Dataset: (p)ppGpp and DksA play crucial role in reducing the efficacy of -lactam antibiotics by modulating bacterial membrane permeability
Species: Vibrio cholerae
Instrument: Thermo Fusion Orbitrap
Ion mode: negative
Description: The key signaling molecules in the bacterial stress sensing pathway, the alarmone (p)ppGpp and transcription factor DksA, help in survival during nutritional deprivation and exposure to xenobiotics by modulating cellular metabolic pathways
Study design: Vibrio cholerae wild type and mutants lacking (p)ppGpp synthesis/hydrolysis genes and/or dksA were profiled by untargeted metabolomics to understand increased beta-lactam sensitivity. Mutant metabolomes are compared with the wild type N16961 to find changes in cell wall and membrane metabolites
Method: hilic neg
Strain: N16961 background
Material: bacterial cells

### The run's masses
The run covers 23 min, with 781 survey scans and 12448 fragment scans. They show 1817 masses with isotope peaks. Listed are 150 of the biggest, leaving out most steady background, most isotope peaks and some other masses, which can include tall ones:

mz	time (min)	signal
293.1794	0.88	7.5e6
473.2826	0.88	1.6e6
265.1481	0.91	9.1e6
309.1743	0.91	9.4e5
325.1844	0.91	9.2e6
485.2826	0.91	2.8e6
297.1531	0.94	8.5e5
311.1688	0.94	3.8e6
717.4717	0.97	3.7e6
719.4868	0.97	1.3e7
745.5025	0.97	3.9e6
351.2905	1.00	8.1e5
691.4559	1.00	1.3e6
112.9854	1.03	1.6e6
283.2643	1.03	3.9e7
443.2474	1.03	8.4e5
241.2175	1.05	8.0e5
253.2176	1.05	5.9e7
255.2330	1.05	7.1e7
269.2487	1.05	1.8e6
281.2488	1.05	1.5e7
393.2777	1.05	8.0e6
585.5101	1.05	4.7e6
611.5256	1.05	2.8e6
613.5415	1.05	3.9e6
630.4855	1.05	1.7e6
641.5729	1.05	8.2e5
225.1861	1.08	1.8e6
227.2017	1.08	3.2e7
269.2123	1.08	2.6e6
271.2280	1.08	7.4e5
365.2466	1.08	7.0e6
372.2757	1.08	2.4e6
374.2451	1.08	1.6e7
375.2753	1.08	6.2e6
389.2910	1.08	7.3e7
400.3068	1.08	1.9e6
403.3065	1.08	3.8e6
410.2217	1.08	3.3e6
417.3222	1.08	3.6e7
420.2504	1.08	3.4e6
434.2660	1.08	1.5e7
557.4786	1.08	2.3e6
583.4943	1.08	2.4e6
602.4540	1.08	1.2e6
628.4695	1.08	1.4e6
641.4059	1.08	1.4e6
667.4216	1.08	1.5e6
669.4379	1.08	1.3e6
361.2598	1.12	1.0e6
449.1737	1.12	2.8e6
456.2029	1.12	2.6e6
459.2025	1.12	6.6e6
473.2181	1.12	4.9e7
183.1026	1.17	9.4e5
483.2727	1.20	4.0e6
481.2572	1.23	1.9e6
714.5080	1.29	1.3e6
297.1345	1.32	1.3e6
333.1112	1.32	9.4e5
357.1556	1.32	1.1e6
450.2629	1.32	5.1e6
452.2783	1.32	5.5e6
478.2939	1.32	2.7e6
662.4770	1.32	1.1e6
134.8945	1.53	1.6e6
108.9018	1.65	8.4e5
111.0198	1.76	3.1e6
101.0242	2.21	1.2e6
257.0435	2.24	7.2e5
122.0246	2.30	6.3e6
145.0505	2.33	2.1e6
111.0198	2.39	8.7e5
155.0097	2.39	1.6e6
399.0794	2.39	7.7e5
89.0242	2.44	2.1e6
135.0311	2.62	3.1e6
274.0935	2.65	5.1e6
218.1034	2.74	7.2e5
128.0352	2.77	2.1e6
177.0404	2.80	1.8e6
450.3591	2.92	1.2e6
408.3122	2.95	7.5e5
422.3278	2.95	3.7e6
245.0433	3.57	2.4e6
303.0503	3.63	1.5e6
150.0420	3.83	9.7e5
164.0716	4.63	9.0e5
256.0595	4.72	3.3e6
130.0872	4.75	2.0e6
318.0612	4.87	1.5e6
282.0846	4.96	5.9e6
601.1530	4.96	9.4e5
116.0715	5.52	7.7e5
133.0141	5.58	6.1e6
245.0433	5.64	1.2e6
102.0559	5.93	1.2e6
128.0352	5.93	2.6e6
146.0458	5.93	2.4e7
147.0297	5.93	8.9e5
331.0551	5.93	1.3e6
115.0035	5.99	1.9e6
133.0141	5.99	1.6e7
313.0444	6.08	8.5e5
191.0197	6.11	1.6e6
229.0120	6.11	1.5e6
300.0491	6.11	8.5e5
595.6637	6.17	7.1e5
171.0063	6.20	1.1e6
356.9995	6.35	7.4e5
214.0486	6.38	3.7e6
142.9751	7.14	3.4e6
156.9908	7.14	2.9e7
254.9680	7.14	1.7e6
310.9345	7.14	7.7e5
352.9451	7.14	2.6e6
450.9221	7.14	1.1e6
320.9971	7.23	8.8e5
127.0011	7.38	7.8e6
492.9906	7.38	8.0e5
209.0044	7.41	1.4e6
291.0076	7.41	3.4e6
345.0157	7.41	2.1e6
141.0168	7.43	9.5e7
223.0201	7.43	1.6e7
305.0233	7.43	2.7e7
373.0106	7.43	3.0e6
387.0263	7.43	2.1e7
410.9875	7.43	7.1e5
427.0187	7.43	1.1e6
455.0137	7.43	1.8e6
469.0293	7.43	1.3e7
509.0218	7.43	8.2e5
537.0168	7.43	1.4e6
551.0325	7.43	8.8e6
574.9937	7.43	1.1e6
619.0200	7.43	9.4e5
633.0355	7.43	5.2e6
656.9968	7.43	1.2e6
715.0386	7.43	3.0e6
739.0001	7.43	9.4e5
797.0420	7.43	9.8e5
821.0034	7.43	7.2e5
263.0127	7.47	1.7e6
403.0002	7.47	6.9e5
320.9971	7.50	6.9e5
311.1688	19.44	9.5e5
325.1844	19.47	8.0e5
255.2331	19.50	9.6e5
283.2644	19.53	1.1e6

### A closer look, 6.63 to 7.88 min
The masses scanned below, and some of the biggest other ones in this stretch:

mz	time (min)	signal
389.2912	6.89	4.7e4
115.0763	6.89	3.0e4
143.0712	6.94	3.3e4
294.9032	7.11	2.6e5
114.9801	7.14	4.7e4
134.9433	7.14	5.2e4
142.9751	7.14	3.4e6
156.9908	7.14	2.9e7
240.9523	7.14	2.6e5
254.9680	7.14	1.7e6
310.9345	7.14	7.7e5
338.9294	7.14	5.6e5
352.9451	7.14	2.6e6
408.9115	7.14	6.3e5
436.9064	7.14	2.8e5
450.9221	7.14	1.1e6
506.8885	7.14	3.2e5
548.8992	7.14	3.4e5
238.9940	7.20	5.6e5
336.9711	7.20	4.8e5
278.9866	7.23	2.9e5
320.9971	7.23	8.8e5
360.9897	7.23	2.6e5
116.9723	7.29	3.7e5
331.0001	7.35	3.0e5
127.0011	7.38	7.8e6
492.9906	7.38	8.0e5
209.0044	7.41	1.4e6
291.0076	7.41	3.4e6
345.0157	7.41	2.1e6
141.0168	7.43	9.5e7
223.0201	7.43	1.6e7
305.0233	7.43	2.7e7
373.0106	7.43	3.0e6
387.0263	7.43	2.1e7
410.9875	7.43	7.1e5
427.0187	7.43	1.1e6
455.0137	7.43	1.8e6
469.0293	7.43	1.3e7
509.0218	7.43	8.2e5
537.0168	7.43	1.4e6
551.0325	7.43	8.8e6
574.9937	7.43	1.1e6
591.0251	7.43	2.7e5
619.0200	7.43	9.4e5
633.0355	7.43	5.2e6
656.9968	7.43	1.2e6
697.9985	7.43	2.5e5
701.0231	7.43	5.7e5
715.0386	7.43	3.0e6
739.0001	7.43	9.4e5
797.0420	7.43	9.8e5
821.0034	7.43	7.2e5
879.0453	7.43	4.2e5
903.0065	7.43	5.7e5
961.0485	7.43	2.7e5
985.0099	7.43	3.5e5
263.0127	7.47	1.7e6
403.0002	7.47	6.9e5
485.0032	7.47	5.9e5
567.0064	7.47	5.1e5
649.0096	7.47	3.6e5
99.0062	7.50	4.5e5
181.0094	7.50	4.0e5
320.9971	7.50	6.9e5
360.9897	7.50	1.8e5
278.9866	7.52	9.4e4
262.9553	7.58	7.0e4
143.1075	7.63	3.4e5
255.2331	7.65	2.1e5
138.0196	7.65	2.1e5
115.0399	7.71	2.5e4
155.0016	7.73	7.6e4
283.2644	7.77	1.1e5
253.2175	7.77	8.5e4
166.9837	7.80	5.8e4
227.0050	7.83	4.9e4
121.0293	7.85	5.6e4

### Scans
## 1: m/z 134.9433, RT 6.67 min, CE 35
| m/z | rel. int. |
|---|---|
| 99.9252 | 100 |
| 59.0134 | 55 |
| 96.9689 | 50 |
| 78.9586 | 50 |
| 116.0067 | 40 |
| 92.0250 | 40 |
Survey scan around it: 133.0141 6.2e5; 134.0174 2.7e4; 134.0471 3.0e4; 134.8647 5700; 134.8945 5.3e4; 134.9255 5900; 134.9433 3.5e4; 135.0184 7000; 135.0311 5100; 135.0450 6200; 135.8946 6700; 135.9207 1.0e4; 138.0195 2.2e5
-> Reads as inorganic or metal-containing ion. The spectrum may be mixed.

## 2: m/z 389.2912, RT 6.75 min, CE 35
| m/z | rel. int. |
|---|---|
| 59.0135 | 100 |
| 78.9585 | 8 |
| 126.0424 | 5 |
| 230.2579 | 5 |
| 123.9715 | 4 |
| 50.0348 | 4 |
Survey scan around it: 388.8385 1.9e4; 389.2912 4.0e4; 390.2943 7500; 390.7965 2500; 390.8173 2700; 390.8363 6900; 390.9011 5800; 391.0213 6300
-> Ion formula probably C21H41O6-.
Peaks: 59.0135: C2H3O2-

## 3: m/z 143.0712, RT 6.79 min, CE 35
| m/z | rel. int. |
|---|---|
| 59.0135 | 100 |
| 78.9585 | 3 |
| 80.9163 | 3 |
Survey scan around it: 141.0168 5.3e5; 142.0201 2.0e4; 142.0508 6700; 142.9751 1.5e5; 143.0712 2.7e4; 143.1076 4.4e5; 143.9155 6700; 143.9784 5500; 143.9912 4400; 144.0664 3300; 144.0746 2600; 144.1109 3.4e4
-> C7H11O3-; most likely C7H12O3 as [M-H]-. No structure assigned. The spectrum may be mixed.
Peaks: 59.0135: C2H3O2- loss of C5H8O

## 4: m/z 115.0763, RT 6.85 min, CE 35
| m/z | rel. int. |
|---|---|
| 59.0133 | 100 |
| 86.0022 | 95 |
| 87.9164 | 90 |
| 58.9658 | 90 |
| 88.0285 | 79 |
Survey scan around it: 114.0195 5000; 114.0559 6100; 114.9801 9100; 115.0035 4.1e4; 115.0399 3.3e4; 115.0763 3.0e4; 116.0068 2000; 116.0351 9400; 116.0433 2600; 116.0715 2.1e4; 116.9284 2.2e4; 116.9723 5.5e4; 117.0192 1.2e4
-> Composition C6H11O2-; not identified further. A better scan would help confirm this. Some main peaks are unassigned, so the spectrum may be mixed. The spectrum may be mixed.

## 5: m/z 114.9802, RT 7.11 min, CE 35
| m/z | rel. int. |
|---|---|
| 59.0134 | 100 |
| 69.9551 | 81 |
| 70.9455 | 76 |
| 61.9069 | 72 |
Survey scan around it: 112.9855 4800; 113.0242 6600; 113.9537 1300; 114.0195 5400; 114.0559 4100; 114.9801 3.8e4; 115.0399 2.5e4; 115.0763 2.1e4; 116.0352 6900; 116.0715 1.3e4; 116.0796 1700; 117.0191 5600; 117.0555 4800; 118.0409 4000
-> Reads as inorganic or metal-containing ion. The spectrum may be mixed.

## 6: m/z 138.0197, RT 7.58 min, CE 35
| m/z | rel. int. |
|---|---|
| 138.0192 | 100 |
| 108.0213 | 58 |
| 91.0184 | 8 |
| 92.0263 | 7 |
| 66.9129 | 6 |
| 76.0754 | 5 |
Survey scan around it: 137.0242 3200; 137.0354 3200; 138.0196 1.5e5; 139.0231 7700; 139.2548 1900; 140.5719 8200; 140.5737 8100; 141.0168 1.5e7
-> C6H4NO3-; most likely C6H5NO3 as [M-H]-. No structure assigned.

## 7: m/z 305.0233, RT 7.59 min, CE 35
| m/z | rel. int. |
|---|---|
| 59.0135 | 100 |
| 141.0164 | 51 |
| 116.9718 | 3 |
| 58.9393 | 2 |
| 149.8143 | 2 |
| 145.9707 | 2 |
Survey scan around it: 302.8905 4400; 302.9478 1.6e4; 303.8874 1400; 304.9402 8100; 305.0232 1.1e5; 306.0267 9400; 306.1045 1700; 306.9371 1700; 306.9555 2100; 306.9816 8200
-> Likely salt cluster ion: C8H12O8Na3-. A better scan would help confirm this.

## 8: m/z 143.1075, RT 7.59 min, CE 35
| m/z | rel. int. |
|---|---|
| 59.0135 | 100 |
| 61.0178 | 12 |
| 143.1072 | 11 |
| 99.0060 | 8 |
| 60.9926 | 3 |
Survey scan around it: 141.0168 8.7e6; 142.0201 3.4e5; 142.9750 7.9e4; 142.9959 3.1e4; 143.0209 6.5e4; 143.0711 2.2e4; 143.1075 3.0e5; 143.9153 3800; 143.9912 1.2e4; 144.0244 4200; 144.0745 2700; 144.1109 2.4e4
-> C8H15O2-; most likely C8H16O2 as [M-H]-. No structure assigned. A better scan would help confirm this.
Structure candidates for C8H16O2 [M-H]-, most likely first: 0.27 octanoate, CCCCCCCC(=O)O; 0.03 Hexyl acetate, CCCCCCOC(C)=O; 0.70 something else
Peaks: 59.0135: C2H3O2- loss of C6H12; 143.1072: precursor

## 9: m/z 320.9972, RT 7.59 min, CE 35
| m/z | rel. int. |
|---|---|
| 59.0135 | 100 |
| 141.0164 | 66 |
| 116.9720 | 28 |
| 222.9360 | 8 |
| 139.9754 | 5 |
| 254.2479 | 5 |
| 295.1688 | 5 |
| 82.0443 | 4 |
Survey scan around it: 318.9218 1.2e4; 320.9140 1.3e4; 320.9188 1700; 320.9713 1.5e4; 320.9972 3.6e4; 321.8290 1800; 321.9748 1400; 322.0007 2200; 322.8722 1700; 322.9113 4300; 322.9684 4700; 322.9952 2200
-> Likely salt cluster ion: C8H12O8Na2K-.

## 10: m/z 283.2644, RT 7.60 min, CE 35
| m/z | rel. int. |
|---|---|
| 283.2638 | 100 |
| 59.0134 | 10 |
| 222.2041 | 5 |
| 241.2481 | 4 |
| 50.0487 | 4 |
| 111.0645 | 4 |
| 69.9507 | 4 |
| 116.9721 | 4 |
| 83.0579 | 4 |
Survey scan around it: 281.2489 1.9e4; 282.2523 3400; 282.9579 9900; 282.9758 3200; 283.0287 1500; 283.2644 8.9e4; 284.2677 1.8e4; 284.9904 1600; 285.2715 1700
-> Composition C18H35O2-; not identified further.

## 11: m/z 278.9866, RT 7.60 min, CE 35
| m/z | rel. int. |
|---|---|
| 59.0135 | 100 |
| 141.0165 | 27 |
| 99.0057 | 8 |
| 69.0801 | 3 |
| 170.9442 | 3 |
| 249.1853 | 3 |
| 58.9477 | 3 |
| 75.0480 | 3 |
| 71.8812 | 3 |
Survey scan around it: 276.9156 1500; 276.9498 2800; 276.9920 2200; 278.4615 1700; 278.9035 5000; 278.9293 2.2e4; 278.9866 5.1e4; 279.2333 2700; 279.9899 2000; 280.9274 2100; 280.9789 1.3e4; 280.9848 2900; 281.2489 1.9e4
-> Likely salt cluster ion: C4H10O9PNa2-.

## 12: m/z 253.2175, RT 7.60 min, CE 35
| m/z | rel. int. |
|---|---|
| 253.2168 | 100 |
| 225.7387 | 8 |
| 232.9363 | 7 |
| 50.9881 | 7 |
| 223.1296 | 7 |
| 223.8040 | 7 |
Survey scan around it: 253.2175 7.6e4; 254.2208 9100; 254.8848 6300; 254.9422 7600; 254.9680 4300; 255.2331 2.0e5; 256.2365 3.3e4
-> Ion formula probably C16H29O2-. A better scan would help confirm this.

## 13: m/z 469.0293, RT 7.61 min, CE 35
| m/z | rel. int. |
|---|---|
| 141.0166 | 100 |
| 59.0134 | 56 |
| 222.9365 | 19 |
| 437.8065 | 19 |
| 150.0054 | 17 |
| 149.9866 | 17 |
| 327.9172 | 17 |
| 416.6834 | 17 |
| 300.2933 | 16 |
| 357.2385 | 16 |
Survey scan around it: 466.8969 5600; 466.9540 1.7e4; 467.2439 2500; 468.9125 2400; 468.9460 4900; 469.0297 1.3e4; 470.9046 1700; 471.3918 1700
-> Likely salt cluster ion: C12H18O12Na5-. A better scan would help confirm this.

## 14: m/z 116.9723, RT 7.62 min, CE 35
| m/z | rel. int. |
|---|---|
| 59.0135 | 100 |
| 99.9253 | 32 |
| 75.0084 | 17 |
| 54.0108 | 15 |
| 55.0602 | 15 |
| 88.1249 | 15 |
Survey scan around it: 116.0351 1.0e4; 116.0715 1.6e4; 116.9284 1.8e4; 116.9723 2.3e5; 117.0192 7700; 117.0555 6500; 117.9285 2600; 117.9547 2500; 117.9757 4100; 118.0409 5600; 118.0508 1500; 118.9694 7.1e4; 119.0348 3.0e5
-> Not annotated.

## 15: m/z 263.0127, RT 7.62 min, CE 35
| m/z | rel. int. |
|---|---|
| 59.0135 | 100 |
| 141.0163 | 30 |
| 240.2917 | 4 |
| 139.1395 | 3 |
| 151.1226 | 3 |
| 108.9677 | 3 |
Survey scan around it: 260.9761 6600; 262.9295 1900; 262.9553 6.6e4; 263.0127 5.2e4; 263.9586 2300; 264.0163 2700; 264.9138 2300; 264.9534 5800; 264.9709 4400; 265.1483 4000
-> Likely salt cluster ion: C6H10O7Na3-. A better scan would help confirm this. The spectrum may be mixed.

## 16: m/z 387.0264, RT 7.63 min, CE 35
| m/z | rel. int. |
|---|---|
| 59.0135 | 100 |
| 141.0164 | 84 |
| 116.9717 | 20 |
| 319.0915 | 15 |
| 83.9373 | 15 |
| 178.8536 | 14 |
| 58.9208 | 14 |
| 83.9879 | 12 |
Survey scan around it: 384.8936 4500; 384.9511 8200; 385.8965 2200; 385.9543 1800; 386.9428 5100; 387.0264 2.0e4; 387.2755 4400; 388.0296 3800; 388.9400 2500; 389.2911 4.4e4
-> Likely salt cluster ion: C10H15O10Na4-.

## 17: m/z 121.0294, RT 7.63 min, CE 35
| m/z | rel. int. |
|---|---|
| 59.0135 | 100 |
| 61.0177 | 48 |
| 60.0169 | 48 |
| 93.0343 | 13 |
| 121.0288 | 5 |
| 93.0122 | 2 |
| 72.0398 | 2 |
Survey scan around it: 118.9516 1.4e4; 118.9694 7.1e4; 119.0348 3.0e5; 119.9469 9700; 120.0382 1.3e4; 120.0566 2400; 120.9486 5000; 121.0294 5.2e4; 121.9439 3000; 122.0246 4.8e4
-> C7H5O2-; most likely C7H6O2 as [M-H]-. No structure assigned.

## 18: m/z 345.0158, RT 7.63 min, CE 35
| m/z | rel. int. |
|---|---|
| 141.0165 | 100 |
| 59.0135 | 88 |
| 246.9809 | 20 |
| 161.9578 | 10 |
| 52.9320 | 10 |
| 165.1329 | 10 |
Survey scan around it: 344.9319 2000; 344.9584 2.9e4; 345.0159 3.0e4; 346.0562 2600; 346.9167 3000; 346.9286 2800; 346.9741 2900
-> Likely salt cluster ion: C8H13O9Na4-. The spectrum may be mixed.

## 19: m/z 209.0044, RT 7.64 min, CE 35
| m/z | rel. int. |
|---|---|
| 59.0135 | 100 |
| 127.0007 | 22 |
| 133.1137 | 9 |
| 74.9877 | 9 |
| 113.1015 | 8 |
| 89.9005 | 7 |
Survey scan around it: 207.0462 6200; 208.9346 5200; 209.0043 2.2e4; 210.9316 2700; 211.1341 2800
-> Likely salt cluster ion: C5H7O6Na2-.

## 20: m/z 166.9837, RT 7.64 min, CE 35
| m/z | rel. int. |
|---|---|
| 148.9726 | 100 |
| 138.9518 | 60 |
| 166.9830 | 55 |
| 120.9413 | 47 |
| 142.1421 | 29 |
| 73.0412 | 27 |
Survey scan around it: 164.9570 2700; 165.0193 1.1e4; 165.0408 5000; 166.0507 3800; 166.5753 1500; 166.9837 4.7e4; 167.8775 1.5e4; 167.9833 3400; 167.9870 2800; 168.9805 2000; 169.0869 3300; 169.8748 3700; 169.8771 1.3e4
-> Reads as inorganic or metal-containing ion.

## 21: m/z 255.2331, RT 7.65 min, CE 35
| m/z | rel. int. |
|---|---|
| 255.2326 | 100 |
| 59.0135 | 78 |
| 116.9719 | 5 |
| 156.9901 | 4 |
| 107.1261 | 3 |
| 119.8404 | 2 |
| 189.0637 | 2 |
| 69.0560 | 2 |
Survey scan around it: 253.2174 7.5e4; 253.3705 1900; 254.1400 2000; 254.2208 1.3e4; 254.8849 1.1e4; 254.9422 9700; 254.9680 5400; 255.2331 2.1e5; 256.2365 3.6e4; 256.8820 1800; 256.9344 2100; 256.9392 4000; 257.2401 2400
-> C16H31O2-; most likely C16H32O2 as [M-H]-. No structure assigned. A better scan would help confirm this.
Structure candidates for C16H32O2 [M-H]-, most likely first: 0.09 Tetradecyl acetate, CCCCCCCCCCCCCCOC(C)=O; 0.03 tetradecan-2-yl acetate, CCCCCCCCCCCCC(C)OC(C)=O; 0.88 something else
Peaks: 59.0135: C2H3O2-; 255.2326: precursor

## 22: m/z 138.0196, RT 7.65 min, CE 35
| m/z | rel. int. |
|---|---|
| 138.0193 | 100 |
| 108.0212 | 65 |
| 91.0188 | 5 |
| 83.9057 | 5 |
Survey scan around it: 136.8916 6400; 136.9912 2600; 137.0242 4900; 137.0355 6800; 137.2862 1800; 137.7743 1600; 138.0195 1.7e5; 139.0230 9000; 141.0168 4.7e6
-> C6H4NO3-; most likely C6H5NO3 as [M-H]-. No structure assigned.

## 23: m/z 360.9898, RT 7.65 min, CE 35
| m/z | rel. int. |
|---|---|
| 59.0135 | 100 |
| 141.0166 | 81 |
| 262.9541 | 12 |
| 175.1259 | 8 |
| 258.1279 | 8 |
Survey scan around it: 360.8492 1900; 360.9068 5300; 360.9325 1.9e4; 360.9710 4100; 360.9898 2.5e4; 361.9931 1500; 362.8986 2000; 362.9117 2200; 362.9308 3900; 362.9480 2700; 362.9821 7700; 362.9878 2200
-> Likely salt cluster ion: C6H13O11PNa3-. The spectrum may be mixed.

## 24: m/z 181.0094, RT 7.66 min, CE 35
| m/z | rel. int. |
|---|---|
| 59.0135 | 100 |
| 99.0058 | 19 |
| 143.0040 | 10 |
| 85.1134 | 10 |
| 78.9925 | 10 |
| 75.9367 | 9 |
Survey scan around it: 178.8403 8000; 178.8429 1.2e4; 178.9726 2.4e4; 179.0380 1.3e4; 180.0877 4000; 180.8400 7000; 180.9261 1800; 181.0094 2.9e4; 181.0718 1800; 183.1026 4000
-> Likely salt cluster ion: C4H7O5Na2-. A better scan would help confirm this.

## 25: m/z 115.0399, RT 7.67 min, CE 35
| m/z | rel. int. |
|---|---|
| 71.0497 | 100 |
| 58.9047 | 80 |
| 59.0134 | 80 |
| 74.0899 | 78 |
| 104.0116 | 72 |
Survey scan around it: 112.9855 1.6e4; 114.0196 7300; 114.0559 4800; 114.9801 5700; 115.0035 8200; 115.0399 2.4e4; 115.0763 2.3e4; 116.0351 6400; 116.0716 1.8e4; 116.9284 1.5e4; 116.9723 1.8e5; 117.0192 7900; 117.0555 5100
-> Composition C5H7O3-; not identified further. A better scan would help confirm this. Some main peaks are unassigned, so the spectrum may be mixed. The spectrum may be mixed.

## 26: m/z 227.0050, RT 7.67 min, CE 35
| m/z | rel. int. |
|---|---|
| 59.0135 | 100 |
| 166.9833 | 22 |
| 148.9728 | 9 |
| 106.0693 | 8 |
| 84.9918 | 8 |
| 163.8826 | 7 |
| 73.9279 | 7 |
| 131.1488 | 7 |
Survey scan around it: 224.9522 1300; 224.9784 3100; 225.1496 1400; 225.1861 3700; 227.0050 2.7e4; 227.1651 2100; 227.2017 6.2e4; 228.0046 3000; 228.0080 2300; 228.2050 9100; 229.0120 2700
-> Candidate ion formulas, none certain: C6H11O5S2-, score 0.23. The spectrum may be mixed.

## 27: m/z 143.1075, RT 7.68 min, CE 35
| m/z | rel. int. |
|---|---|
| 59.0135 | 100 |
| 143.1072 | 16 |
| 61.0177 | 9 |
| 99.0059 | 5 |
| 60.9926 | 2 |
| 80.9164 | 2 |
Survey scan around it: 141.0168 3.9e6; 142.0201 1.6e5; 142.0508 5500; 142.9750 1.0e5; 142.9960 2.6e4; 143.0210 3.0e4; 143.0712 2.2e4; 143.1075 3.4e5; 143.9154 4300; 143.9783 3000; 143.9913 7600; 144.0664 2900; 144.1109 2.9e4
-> C8H15O2-; most likely C8H16O2 as [M-H]-. No structure assigned. A better scan would help confirm this.
Structure candidates for C8H16O2 [M-H]-, most likely first: 0.27 octanoate, CCCCCCCC(=O)O; 0.03 Hexyl acetate, CCCCCCOC(C)=O; 0.70 something else
Peaks: 59.0135: C2H3O2- loss of C6H12; 143.1072: precursor

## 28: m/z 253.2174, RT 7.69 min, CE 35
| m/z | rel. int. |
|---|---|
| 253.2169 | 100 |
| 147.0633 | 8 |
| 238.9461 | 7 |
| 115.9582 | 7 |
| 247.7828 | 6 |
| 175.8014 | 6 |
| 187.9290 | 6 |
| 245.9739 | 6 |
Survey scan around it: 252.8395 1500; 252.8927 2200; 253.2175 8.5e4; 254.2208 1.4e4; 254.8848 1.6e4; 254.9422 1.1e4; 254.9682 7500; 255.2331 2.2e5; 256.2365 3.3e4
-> Ion formula probably C16H29O2-.

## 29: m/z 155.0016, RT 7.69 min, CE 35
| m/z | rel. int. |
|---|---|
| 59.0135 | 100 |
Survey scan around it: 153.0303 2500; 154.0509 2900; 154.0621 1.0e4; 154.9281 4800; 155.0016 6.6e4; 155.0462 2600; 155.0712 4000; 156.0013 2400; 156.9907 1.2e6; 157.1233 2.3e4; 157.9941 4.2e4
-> Ion formula probably C3H7O5S-. The call may need more than this one scan.
Structure candidates for C3H8O5S [M-H]-, most likely first: 0.45 LLQ, O=S(=O)(O)CC(O)CO; 0.03 2,2-dihydroxypropane-1-sulfonic acid, CC(O)(O)CS(=O)(=O)O; 0.52 something else
Peaks: 59.0135: C2H3O2- loss of CH4O3S

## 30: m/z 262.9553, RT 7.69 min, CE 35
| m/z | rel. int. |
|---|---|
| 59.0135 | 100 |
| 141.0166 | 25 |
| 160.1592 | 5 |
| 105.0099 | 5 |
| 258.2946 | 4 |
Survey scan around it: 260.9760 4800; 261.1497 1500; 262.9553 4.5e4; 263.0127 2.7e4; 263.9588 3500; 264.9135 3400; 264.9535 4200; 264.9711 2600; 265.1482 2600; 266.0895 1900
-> Likely salt cluster ion: C4H6O8ClNa2-. A better scan would help confirm this.

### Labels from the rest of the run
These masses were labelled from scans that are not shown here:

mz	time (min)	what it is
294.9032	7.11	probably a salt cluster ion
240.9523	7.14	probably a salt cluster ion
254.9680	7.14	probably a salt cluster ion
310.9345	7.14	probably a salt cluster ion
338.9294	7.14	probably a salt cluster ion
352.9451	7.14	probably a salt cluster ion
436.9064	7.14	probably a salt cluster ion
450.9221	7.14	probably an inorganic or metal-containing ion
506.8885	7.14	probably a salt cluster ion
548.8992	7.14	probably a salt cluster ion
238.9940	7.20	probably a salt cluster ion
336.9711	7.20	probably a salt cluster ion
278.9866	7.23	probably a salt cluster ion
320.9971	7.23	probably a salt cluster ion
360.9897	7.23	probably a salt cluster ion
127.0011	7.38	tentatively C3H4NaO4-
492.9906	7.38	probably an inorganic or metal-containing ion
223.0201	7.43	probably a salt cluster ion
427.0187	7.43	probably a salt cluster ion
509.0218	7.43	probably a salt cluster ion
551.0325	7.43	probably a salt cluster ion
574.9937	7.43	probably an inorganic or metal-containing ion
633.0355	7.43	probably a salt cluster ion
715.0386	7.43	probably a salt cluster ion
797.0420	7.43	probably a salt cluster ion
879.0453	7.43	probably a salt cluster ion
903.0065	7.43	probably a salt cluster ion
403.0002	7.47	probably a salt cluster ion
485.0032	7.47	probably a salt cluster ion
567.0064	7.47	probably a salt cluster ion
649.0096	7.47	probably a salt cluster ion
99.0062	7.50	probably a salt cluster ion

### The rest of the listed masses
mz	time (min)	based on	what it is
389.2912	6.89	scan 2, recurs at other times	tentatively C21H41O6- (perhaps background, or a peak's tail)
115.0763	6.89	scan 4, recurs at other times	probably C6H11O2- (the spectrum may be mixed) (perhaps background, or a peak's tail)
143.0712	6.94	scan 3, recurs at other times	probably C7H12O3 [M-H]- (the spectrum may be mixed) (perhaps background, or a peak's tail)
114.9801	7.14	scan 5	probably an inorganic or metal-containing ion
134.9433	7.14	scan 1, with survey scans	probably an isotope peak of 132.9463
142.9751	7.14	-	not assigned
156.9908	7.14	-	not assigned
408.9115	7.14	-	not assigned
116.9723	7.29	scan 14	not assigned
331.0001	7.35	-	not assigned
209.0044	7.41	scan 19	probably a salt cluster ion
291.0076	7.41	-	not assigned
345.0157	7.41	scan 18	probably a salt cluster ion
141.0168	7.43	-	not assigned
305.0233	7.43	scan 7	probably a salt cluster ion
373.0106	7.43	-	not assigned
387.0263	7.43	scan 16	probably a salt cluster ion
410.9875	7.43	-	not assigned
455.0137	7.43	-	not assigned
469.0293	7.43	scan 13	probably a salt cluster ion
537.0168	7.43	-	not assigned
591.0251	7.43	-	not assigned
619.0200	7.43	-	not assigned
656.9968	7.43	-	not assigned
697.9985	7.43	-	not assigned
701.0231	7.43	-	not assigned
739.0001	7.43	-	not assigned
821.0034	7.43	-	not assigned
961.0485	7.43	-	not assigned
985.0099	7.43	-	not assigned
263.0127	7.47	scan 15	probably a salt cluster ion
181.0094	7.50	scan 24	probably a salt cluster ion
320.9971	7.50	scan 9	probably a salt cluster ion
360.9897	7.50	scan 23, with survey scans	probably an isotope peak of 358.9951
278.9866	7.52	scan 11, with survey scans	probably an isotope peak of 276.9919
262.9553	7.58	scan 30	probably a salt cluster ion
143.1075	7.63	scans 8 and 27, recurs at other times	probably C8H16O2 [M-H]- (perhaps background, or a peak's tail)
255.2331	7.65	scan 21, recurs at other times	probably C16H32O2 [M-H]- (perhaps background, or a peak's tail)
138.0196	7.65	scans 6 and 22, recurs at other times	probably C6H5NO3 [M-H]- (perhaps background, or a peak's tail)
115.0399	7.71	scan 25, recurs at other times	probably C5H7O3- (the spectrum may be mixed) (perhaps background, or a peak's tail)
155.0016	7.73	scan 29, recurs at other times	tentatively C3H7O5S- (perhaps background, or a peak's tail)
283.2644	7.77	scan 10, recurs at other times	probably C18H35O2- (perhaps background, or a peak's tail)
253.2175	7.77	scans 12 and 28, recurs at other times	tentatively C16H29O2- (perhaps background, or a peak's tail)
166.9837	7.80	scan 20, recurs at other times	probably an inorganic or metal-containing ion (perhaps background, or a peak's tail)
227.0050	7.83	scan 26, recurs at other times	not assigned (perhaps background, or a peak's tail)
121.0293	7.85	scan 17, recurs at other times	probably C7H6O2 [M-H]- (perhaps background, or a peak's tail)